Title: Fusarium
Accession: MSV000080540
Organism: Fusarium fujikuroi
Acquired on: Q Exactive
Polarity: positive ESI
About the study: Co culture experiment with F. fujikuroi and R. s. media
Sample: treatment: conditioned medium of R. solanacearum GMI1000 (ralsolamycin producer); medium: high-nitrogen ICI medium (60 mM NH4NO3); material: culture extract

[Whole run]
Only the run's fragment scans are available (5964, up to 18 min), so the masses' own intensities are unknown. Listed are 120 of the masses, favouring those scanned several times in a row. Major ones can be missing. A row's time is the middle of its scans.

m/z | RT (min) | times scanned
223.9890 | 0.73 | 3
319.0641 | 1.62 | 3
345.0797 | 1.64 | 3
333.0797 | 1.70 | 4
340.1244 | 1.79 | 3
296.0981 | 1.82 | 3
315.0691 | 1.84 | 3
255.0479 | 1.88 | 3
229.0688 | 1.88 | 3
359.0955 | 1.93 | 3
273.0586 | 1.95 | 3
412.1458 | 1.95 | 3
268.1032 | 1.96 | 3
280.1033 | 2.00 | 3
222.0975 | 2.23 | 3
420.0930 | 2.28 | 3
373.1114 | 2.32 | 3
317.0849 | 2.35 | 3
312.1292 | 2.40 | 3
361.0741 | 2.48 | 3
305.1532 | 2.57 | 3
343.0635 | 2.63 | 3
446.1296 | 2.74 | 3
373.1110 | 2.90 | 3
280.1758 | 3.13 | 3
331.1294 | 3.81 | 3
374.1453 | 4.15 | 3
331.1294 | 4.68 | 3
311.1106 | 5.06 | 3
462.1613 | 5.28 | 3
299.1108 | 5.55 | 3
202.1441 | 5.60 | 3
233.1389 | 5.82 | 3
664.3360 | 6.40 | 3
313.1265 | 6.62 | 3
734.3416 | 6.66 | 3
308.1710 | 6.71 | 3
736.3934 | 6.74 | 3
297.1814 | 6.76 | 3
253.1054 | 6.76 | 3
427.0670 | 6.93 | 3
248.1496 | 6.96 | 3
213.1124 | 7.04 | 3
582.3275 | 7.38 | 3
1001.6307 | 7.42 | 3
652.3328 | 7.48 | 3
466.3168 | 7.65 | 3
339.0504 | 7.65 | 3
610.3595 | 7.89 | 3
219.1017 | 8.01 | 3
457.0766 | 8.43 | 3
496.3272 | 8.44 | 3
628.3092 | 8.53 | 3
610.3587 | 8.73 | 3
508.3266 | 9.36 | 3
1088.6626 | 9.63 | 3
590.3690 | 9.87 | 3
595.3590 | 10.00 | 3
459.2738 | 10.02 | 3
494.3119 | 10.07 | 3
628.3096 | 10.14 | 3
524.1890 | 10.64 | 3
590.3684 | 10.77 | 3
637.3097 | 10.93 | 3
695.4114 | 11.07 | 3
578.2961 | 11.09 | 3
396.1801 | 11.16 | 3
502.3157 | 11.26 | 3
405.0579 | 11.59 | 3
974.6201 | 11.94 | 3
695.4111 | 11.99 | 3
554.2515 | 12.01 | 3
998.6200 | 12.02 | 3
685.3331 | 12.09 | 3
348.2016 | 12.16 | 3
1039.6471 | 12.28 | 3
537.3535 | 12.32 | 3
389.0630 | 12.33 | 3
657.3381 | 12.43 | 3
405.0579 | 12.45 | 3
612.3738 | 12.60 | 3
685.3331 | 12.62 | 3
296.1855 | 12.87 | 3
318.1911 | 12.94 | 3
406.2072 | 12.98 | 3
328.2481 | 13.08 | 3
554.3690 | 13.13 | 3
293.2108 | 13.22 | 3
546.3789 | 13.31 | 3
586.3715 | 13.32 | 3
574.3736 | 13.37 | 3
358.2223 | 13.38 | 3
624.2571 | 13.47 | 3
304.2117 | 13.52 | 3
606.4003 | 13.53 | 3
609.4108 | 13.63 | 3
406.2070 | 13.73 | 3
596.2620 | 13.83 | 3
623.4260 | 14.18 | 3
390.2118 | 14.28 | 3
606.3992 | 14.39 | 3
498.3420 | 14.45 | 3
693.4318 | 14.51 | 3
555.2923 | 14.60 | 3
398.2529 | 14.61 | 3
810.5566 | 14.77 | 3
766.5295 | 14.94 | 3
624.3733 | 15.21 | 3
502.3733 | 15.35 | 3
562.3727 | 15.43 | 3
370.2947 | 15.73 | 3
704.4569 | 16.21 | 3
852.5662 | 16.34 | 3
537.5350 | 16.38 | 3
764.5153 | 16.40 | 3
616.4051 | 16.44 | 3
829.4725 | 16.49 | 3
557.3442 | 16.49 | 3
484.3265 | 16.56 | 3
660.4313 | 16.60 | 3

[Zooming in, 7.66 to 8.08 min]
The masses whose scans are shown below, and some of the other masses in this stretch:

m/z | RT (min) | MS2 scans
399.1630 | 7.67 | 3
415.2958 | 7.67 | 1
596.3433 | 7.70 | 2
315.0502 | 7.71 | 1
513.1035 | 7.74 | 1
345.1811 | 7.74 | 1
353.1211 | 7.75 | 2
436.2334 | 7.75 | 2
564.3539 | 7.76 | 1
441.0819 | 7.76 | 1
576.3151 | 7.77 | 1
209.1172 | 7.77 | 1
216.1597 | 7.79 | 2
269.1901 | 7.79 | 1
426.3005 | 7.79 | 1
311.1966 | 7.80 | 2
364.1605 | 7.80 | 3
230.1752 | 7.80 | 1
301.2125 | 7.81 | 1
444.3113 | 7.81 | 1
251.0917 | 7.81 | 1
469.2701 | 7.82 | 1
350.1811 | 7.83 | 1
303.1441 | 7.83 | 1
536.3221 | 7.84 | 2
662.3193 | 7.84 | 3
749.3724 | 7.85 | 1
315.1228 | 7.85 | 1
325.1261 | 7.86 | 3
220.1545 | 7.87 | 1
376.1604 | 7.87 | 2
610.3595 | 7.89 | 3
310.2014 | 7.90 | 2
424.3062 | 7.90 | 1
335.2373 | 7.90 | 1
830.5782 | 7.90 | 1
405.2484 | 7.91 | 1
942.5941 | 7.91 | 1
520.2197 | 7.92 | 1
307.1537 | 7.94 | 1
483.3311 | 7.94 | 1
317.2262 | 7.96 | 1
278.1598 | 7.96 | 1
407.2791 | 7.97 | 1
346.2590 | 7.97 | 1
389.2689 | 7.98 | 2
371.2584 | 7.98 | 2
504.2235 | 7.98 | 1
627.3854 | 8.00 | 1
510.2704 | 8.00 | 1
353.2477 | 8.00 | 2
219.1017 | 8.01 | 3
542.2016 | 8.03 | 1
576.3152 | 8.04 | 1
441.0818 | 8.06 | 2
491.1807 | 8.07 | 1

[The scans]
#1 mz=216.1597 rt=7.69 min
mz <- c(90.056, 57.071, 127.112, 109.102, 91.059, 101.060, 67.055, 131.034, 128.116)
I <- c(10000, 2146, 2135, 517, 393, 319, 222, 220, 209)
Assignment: Likely formula C11H21NO3 ([M+H]+, ion C11H22NO3+).
Peak assignments: 57.071 C4H9+; 90.056 C3H8NO2+; 109.102 C8H13+; 127.112 C8H15O+ (C3H7NO2 lost)

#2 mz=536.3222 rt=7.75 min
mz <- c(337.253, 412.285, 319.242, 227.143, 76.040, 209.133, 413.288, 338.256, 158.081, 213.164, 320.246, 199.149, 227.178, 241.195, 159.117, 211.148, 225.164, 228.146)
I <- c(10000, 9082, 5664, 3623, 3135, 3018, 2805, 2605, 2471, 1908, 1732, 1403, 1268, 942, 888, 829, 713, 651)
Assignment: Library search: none. Formula: undetermined. Low-mass fragments fit 159.117 C12H15+, 76.040 C2H6NO2+.

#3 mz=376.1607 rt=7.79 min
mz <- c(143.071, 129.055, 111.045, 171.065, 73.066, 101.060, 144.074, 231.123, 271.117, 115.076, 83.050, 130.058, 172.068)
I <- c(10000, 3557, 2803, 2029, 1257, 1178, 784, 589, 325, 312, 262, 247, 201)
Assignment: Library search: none. Tentative formulas, best first: C16H26NO9+, score 0.48. Low-mass fragments fit 129.055 C6H9O3+, 111.045 C6H7O2+, 101.060 C5H9O2+.

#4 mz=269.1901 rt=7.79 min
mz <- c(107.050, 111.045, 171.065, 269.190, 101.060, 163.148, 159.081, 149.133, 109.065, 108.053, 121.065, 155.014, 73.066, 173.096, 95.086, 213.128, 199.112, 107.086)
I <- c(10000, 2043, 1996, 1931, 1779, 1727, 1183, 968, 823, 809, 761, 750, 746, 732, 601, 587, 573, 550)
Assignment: Ion formula C19H25O+; adduct and structure open.
Peak assignments: 73.066 C4H9O+; 95.086 C7H11+; 107.050 C7H7O+; 107.086 C8H11+; 109.065 C7H9O+; 121.065 C8H9O+; 149.133 C11H17+; 159.081 C11H11O+; 163.148 C12H19+; 173.096 C12H13O+ (C7H12 lost); 199.112 C14H15O+ (C5H10 lost); 213.128 C15H17O+ (C4H8 lost); 269.190 C19H25O+ precursor

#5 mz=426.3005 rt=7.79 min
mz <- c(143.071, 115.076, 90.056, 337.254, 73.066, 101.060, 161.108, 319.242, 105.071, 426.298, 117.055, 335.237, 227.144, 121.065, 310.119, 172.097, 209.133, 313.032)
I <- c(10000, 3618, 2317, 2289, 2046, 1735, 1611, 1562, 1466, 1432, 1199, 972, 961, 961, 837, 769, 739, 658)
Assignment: Likely formula C27H43NO5 ([M+H-2H2O]+, ion C27H40NO3+).
Peak assignments: 73.066 C4H9O+; 90.056 C3H8NO2+; 101.060 C5H9O2+; 105.071 C8H9+; 115.076 C6H11O2+; 117.055 C5H9O3+; 121.065 C8H9O+; 172.097 C8H14NO3+; 209.133 C16H17+; 227.144 C16H19O+; 319.242 C24H31+; 335.237 C24H31O+ (C3H9NO2 lost); 337.254 C24H33O+ (C3H7NO2 lost); 426.298 C27H40NO3+ precursor

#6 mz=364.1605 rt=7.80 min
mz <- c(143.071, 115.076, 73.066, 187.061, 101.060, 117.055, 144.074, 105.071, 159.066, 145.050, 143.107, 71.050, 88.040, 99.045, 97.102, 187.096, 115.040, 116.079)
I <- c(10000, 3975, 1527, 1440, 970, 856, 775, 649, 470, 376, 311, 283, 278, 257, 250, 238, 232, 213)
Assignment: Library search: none. Tentative formulas, best first: C15H26NO9+, score 0.81. The first would be C15H22O9 as [M+NH4]+. Under C15H26NO9+: fragments: 187.061 C8H11O5+, 159.066 C7H11O4+, 117.055 C5H9O3+, 115.076 C6H11O2+, 105.071 C8H9+, 101.060 C5H9O2+, 73.066 C4H9O+.

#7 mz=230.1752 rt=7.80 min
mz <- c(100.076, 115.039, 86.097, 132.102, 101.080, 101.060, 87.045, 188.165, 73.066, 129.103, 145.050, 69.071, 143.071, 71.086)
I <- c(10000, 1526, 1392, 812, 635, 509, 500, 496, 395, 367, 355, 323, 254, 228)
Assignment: Likely formula C12H23NO3 ([M+H]+, ion C12H24NO3+).
Peak assignments: 86.097 C5H12N+; 87.045 C4H7O2+; 100.076 C5H10NO+; 101.060 C5H9O2+; 115.039 C5H7O3+; 132.102 C6H14NO2+ (C6H10O lost); 188.165 C10H22NO2+ (C2H2O lost)

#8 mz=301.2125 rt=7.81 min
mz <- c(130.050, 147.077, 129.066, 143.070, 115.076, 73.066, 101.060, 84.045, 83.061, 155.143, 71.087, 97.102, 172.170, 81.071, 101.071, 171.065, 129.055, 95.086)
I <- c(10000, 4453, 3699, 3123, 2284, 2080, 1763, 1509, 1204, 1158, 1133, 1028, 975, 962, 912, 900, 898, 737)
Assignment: [M+H]+ of C15H28N2O4; best candidate, uncertain: Gln-C10:0, CCCCCCCCCC(=O)NC(CCC(N)=O)C(=O)O.
Candidates for C15H28N2O4 [M+H]+, with the chance of each: 0.61 Gln-C10:0, CCCCCCCCCC(=O)NC(CCC(N)=O)C(=O)O; 0.04 2-amino-5-(decanoylamino)-5-oxopentanoic acid, CCCCCCCCCC(=O)NC(=O)CCC(N)C(=O)O; 0.35 other
Peak assignments: 71.087 C5H11+; 73.066 C4H9O+; 81.071 C6H9+; 83.061 C4H7N2+; 84.045 C4H6NO+; 95.086 C7H11+; 97.102 C7H13+; 101.060 C5H9O2+; 101.071 C4H9N2O+; 115.076 C6H11O2+; 129.055 C6H9O3+; 129.066 C5H9N2O2+; 130.050 C5H8NO3+; 147.077 C5H11N2O3+; 155.143 C10H19O+; 171.065 C8H11O4+; 172.170 C10H22NO+

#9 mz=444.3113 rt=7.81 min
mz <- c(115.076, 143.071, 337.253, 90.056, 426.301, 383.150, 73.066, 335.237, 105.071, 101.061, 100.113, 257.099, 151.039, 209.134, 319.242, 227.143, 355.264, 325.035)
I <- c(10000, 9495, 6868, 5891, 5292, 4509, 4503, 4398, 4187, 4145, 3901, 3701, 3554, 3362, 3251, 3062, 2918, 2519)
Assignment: Elutes with scan 5, and the two masses fit one molecule, C27H43NO5, as [M+H-2H2O]+ there and [M+H-H2O]+ here. That would make the ion C27H42NO4+.
Peak assignments: 73.066 C4H9O+; 90.056 C3H8NO2+; 100.113 C6H14N+; 101.061 C5H9O2+; 105.071 C8H9+; 115.076 C6H11O2+; 151.039 C8H7O3+; 209.134 C16H17+; 227.143 C16H19O+; 335.237 C24H31O+; 337.253 C24H33O+; 355.264 C24H35O2+ (C3H7NO2 lost); 426.301 C27H40NO3+ (H2O lost)

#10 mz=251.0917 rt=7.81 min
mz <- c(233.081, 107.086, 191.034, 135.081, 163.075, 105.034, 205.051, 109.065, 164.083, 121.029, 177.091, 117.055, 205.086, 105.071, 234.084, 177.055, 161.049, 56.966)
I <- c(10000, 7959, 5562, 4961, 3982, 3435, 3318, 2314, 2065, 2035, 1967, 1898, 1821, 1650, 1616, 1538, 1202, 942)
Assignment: Likely formula C13H14O5 ([M+H]+, ion C13H15O5+).
Candidates for C13H14O5 [M+H]+, with the chance of each: 0.29 Citrinin, CC1=C2C(=COC(C)C2C)C(=O)C(C(=O)O)=C1O; 0.22 COc1cc(O)c2c(=O)oc(CC(C)O)cc2c1; 0.49 other
Peak assignments: 105.034 C7H5O+; 105.071 C8H9+; 107.086 C8H11+; 109.065 C7H9O+; 117.055 C5H9O3+; 121.029 C7H5O2+; 135.081 C9H11O+; 163.075 C10H11O2+ (C3H4O3 lost); 164.083 C10H12O2+•; 177.055 C10H9O3+ (C3H6O2 lost); 177.091 C11H13O2+ (C2H2O3 lost); 191.034 C10H7O4+ (C3H8O lost); 205.051 C11H9O4+ (C2H6O lost); 205.086 C12H13O3+ (CH2O2 lost); 233.081 C13H13O4+ (H2O lost)

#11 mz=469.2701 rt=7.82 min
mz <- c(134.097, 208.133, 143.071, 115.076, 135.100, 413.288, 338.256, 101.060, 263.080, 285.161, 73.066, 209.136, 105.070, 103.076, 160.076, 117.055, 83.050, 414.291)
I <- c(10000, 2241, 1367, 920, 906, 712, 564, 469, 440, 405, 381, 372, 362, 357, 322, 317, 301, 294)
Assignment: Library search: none. Formula: undetermined. Low-mass fragments fit 134.097 C9H12N+, 115.076 C6H11O2+.

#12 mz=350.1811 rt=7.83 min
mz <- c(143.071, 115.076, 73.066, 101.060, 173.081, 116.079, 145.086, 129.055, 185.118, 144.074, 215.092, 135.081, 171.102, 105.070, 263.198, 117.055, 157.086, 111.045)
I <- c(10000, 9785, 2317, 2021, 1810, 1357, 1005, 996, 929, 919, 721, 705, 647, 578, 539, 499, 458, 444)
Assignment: Likely formula C15H24O8 ([M+NH4]+, ion C15H28NO8+).
Peak assignments: 73.066 C4H9O+; 101.060 C5H9O2+; 105.070 C8H9+; 111.045 C6H7O2+; 115.076 C6H11O2+; 117.055 C5H9O3+; 129.055 C6H9O3+; 135.081 C9H11O+; 145.086 C7H13O3+; 157.086 C8H13O3+; 171.102 C9H15O3+; 173.081 C8H13O4+; 185.118 C10H17O3+; 215.092 C10H15O5+

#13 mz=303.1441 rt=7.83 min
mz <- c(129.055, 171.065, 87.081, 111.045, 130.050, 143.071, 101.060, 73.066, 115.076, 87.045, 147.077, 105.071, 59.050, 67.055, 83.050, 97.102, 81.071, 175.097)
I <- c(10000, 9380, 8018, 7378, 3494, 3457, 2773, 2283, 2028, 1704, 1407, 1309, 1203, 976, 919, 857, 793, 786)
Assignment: Likely formula C14H22O7 ([M+H]+, ion C14H23O7+). This ion alone may not settle the call.
Peak assignments: 59.050 C3H7O+; 67.055 C5H7+; 73.066 C4H9O+; 81.071 C6H9+; 83.050 C5H7O+; 87.045 C4H7O2+; 87.081 C5H11O+; 97.102 C7H13+; 101.060 C5H9O2+; 105.071 C8H9+; 111.045 C6H7O2+; 115.076 C6H11O2+; 129.055 C6H9O3+; 171.065 C8H11O4+; 175.097 C8H15O4+

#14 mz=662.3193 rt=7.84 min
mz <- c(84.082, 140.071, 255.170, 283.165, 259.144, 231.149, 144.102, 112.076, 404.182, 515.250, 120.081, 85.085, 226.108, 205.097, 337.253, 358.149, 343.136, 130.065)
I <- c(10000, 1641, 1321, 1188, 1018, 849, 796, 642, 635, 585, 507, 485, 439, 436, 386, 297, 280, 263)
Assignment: Ion formula probably C35H44N5O8+.
Peak assignments: 84.082 C5H10N+; 112.076 C6H10NO+; 120.081 C8H10N+; 140.071 C7H10NO2+; 144.102 C7H14NO2+; 205.097 C11H13N2O2+; 226.108 C11H16NO4+; 231.149 C14H19N2O+; 255.170 C13H23N2O3+; 259.144 C15H19N2O2+; 283.165 C14H23N2O4+; 404.182 C20H26N3O6+; 515.250 C26H35N4O7+

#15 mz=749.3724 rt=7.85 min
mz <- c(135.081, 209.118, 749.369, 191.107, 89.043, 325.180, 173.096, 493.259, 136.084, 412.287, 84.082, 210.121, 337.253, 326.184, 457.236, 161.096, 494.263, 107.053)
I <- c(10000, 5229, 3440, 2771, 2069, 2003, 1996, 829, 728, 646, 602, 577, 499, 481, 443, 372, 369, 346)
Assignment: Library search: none. Formula: undetermined. Low-mass fragments fit 135.081 C9H11O+, 84.082 C5H10N+.

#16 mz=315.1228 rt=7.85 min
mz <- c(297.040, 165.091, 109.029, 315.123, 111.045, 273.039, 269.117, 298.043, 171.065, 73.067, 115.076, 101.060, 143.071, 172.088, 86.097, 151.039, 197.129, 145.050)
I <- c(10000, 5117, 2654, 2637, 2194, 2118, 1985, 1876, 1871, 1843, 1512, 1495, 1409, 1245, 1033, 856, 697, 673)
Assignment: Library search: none. Formula: undetermined. Low-mass fragments fit 115.076 C6H11O2+, 111.045 C6H7O2+, 109.029 C6H5O2+, 101.060 C5H9O2+, 86.097 C5H12N+.

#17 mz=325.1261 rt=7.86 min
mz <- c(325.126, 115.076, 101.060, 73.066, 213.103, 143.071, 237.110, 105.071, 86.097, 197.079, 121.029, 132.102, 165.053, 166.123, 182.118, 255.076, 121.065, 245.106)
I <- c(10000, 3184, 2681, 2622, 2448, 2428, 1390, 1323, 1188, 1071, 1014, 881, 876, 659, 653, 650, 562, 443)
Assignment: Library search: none. Formula: undetermined. Low-mass fragments fit 132.102 C6H14NO2+, 121.065 C8H9O+, 115.076 C6H11O2+, 105.071 C8H9+, 101.060 C5H9O2+, 86.097 C5H12N+. Possible markers: 86.097 (leucine or isoleucine immonium).

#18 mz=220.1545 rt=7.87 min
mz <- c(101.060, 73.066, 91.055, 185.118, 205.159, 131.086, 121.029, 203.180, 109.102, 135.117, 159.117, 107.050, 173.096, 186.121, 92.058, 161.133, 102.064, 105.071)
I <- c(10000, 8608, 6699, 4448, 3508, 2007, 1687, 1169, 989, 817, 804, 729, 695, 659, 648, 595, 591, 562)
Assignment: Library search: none. Formula: undetermined. Precursor loses H2O + NH3 to 185.118. Low-mass fragments fit 101.060 C5H9O2+.

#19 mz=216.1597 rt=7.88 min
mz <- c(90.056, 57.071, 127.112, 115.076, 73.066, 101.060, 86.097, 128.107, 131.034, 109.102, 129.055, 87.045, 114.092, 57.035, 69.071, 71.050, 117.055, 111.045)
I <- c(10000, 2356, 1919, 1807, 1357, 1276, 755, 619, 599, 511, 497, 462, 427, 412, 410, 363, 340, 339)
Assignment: Likely formula C11H21NO3 ([M+H]+, ion C11H22NO3+).
Peak assignments: 57.035 C3H5O+; 57.071 C4H9+; 69.071 C5H9+; 73.066 C4H9O+; 86.097 C5H12N+; 87.045 C4H7O2+; 90.056 C3H8NO2+; 101.060 C5H9O2+; 109.102 C8H13+; 114.092 C6H12NO+; 115.076 C6H11O2+; 127.112 C8H15O+ (C3H7NO2 lost); 128.107 C7H14NO+ (C4H8O2 lost); 129.055 C6H9O3+ (C5H13N lost)

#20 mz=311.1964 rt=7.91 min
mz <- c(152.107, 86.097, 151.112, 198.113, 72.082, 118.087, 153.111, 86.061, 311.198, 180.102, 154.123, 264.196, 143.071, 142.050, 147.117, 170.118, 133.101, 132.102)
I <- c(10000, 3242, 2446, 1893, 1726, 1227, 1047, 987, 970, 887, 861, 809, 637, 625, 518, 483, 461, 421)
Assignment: Ion formula C16H27N2O4+; adduct and structure open.
Peak assignments: 72.082 C4H10N+; 86.061 C4H8NO+; 86.097 C5H12N+; 118.087 C5H12NO2+; 132.102 C6H14NO2+; 133.101 C10H13+; 142.050 C6H8NO3+; 147.117 C11H15+; 151.112 C10H15O+; 152.107 C9H14NO+; 154.123 C9H16NO+; 170.118 C9H16NO2+; 180.102 C10H14NO2+; 198.113 C10H16NO3+; 311.198 C16H27N2O4+ precursor

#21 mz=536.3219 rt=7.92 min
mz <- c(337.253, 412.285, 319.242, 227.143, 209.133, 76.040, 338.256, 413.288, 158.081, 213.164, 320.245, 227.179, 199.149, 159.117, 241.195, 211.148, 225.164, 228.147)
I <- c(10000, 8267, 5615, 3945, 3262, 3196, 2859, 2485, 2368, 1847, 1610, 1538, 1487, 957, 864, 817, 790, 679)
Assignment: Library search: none. Formula: undetermined. Low-mass fragments fit 159.117 C12H15+.

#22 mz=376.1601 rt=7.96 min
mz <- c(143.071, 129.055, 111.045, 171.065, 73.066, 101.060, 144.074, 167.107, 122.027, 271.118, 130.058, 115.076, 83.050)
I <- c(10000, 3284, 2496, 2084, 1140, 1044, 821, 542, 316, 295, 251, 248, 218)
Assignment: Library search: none. Tentative formulas, best first: C16H26NO9+, score 0.82; C17H30NO4S2+, score 0.13. The first would be C16H22O9 as [M+NH4]+. Under C16H26NO9+: assigned ions: 171.065 C8H11O4+, 167.107 C10H15O2+, 129.055 C6H9O3+, 111.045 C6H7O2+, 101.060 C5H9O2+, 73.066 C4H9O+.

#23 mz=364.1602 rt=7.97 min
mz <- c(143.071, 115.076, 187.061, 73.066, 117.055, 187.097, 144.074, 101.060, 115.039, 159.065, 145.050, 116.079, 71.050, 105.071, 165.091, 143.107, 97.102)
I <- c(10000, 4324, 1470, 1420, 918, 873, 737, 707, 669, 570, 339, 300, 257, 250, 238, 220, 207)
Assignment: C15H26NO9+ fits the precursor's mass; [M+NH4]+ of C15H22O9. Structure not assigned.
Peak assignments: 73.066 C4H9O+; 101.060 C5H9O2+; 115.039 C5H7O3+; 115.076 C6H11O2+; 117.055 C5H9O3+; 159.065 C7H11O4+; 187.061 C8H11O5+; 187.097 C9H15O4+

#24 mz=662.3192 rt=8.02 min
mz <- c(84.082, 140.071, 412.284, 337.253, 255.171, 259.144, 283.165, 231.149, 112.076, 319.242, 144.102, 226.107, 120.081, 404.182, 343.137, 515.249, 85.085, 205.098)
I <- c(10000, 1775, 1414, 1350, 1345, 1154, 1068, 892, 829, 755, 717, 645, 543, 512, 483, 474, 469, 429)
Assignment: Ion formula probably C35H44N5O8+.
Peak assignments: 84.082 C5H10N+; 112.076 C6H10NO+; 120.081 C8H10N+; 140.071 C7H10NO2+; 144.102 C7H14NO2+; 205.098 C11H13N2O2+; 231.149 C14H19N2O+; 255.171 C13H23N2O3+; 319.242 C24H31+; 337.253 C24H33O+; 404.182 C20H26N3O6+

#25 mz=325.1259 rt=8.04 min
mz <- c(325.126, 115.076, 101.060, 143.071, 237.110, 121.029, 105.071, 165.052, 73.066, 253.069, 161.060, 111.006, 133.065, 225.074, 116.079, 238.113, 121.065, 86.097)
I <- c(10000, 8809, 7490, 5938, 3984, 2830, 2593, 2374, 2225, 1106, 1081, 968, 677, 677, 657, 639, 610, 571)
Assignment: Likely formula C14H22O7 ([M+Na]+, ion C14H22NaO7+).
Peak assignments: 73.066 C4H9O+; 101.060 C5H9O2+; 105.071 C8H9+; 111.006 C3H4NaO3+; 115.076 C6H11O2+; 121.029 C7H5O2+; 121.065 C8H9O+; 133.065 C9H9O+; 161.060 C10H9O2+; 165.052 C7H10NaO3+; 225.074 C9H14NaO5+; 237.110 C11H18NaO4+ (C3H4O3 lost); 253.069 C10H14NaO6+ (C4H8O lost); 325.126 C14H22NaO7+ precursor

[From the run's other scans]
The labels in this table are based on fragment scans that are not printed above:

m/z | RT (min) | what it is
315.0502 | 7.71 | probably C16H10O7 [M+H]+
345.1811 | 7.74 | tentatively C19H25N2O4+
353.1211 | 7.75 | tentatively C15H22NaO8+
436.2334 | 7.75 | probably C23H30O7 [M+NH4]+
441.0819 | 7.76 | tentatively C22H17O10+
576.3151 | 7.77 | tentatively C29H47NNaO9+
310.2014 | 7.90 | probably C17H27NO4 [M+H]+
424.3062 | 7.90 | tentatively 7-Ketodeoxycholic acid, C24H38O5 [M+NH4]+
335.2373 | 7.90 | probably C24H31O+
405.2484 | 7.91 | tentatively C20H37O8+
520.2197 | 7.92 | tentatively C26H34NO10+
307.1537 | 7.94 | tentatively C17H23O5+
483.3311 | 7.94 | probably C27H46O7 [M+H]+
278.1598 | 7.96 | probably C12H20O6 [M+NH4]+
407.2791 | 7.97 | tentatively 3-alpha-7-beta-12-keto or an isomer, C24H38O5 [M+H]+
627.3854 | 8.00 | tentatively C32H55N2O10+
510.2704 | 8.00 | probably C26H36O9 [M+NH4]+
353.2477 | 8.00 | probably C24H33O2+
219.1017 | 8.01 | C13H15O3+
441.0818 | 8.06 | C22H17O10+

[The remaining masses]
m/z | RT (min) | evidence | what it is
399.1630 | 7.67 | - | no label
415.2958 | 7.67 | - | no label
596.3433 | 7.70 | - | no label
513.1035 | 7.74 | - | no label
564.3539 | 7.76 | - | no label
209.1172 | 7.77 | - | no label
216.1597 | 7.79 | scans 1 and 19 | probably C11H21NO3 [M+H]+
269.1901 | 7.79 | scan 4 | C19H25O+
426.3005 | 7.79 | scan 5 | probably C27H43NO5 [M+H-2H2O]+
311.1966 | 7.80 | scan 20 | C16H27N2O4+
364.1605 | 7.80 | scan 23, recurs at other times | probably C15H22O9 [M+NH4]+ (perhaps background, or a peak's tail)
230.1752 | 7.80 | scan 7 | probably C12H23NO3 [M+H]+
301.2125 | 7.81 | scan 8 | tentatively Gln-C10:0, C15H28N2O4 [M+H]+
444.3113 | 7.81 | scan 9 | C27H42NO4+
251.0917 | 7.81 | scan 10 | probably C13H14O5 [M+H]+
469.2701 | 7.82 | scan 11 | no label
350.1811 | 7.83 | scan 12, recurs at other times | probably C15H24O8 [M+NH4]+ (perhaps background, or a peak's tail)
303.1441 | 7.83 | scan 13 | probably C14H22O7 [M+H]+
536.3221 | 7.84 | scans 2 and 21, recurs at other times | no label (perhaps background, or a peak's tail)
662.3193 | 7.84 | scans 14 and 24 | tentatively C35H44N5O8+
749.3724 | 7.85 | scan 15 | no label
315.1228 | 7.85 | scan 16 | no label
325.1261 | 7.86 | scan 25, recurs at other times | probably C14H22O7 [M+Na]+ (perhaps background, or a peak's tail)
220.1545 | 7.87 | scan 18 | no label
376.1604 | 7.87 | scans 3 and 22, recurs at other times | no label (perhaps background, or a peak's tail)
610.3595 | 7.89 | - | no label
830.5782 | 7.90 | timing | probably [2M+NH4]+ of the molecule that gives 407.2791 (tentatively 3-alpha-7-beta-12-keto or an isomer)
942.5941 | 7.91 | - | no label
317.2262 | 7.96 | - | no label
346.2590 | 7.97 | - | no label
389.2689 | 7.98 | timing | probably [M+H-H2O]+ of the molecule that gives 407.2791 (tentatively 3-alpha-7-beta-12-keto or an isomer)
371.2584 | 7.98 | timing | probably [M+H-2H2O]+ of the molecule that gives 407.2791 (tentatively 3-alpha-7-beta-12-keto or an isomer)
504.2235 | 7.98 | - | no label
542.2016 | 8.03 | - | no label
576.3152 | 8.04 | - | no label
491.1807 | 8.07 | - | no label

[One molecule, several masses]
- At 7.97 min, 4 masses probably come from one molecule, tentatively 3-alpha-7-beta-12-keto or an isomer (C24H38O5): 407.2791 [M+H]+, 389.2689 [M+H-H2O]+, 371.2584 [M+H-2H2O]+ and 830.5782 [2M+NH4]+.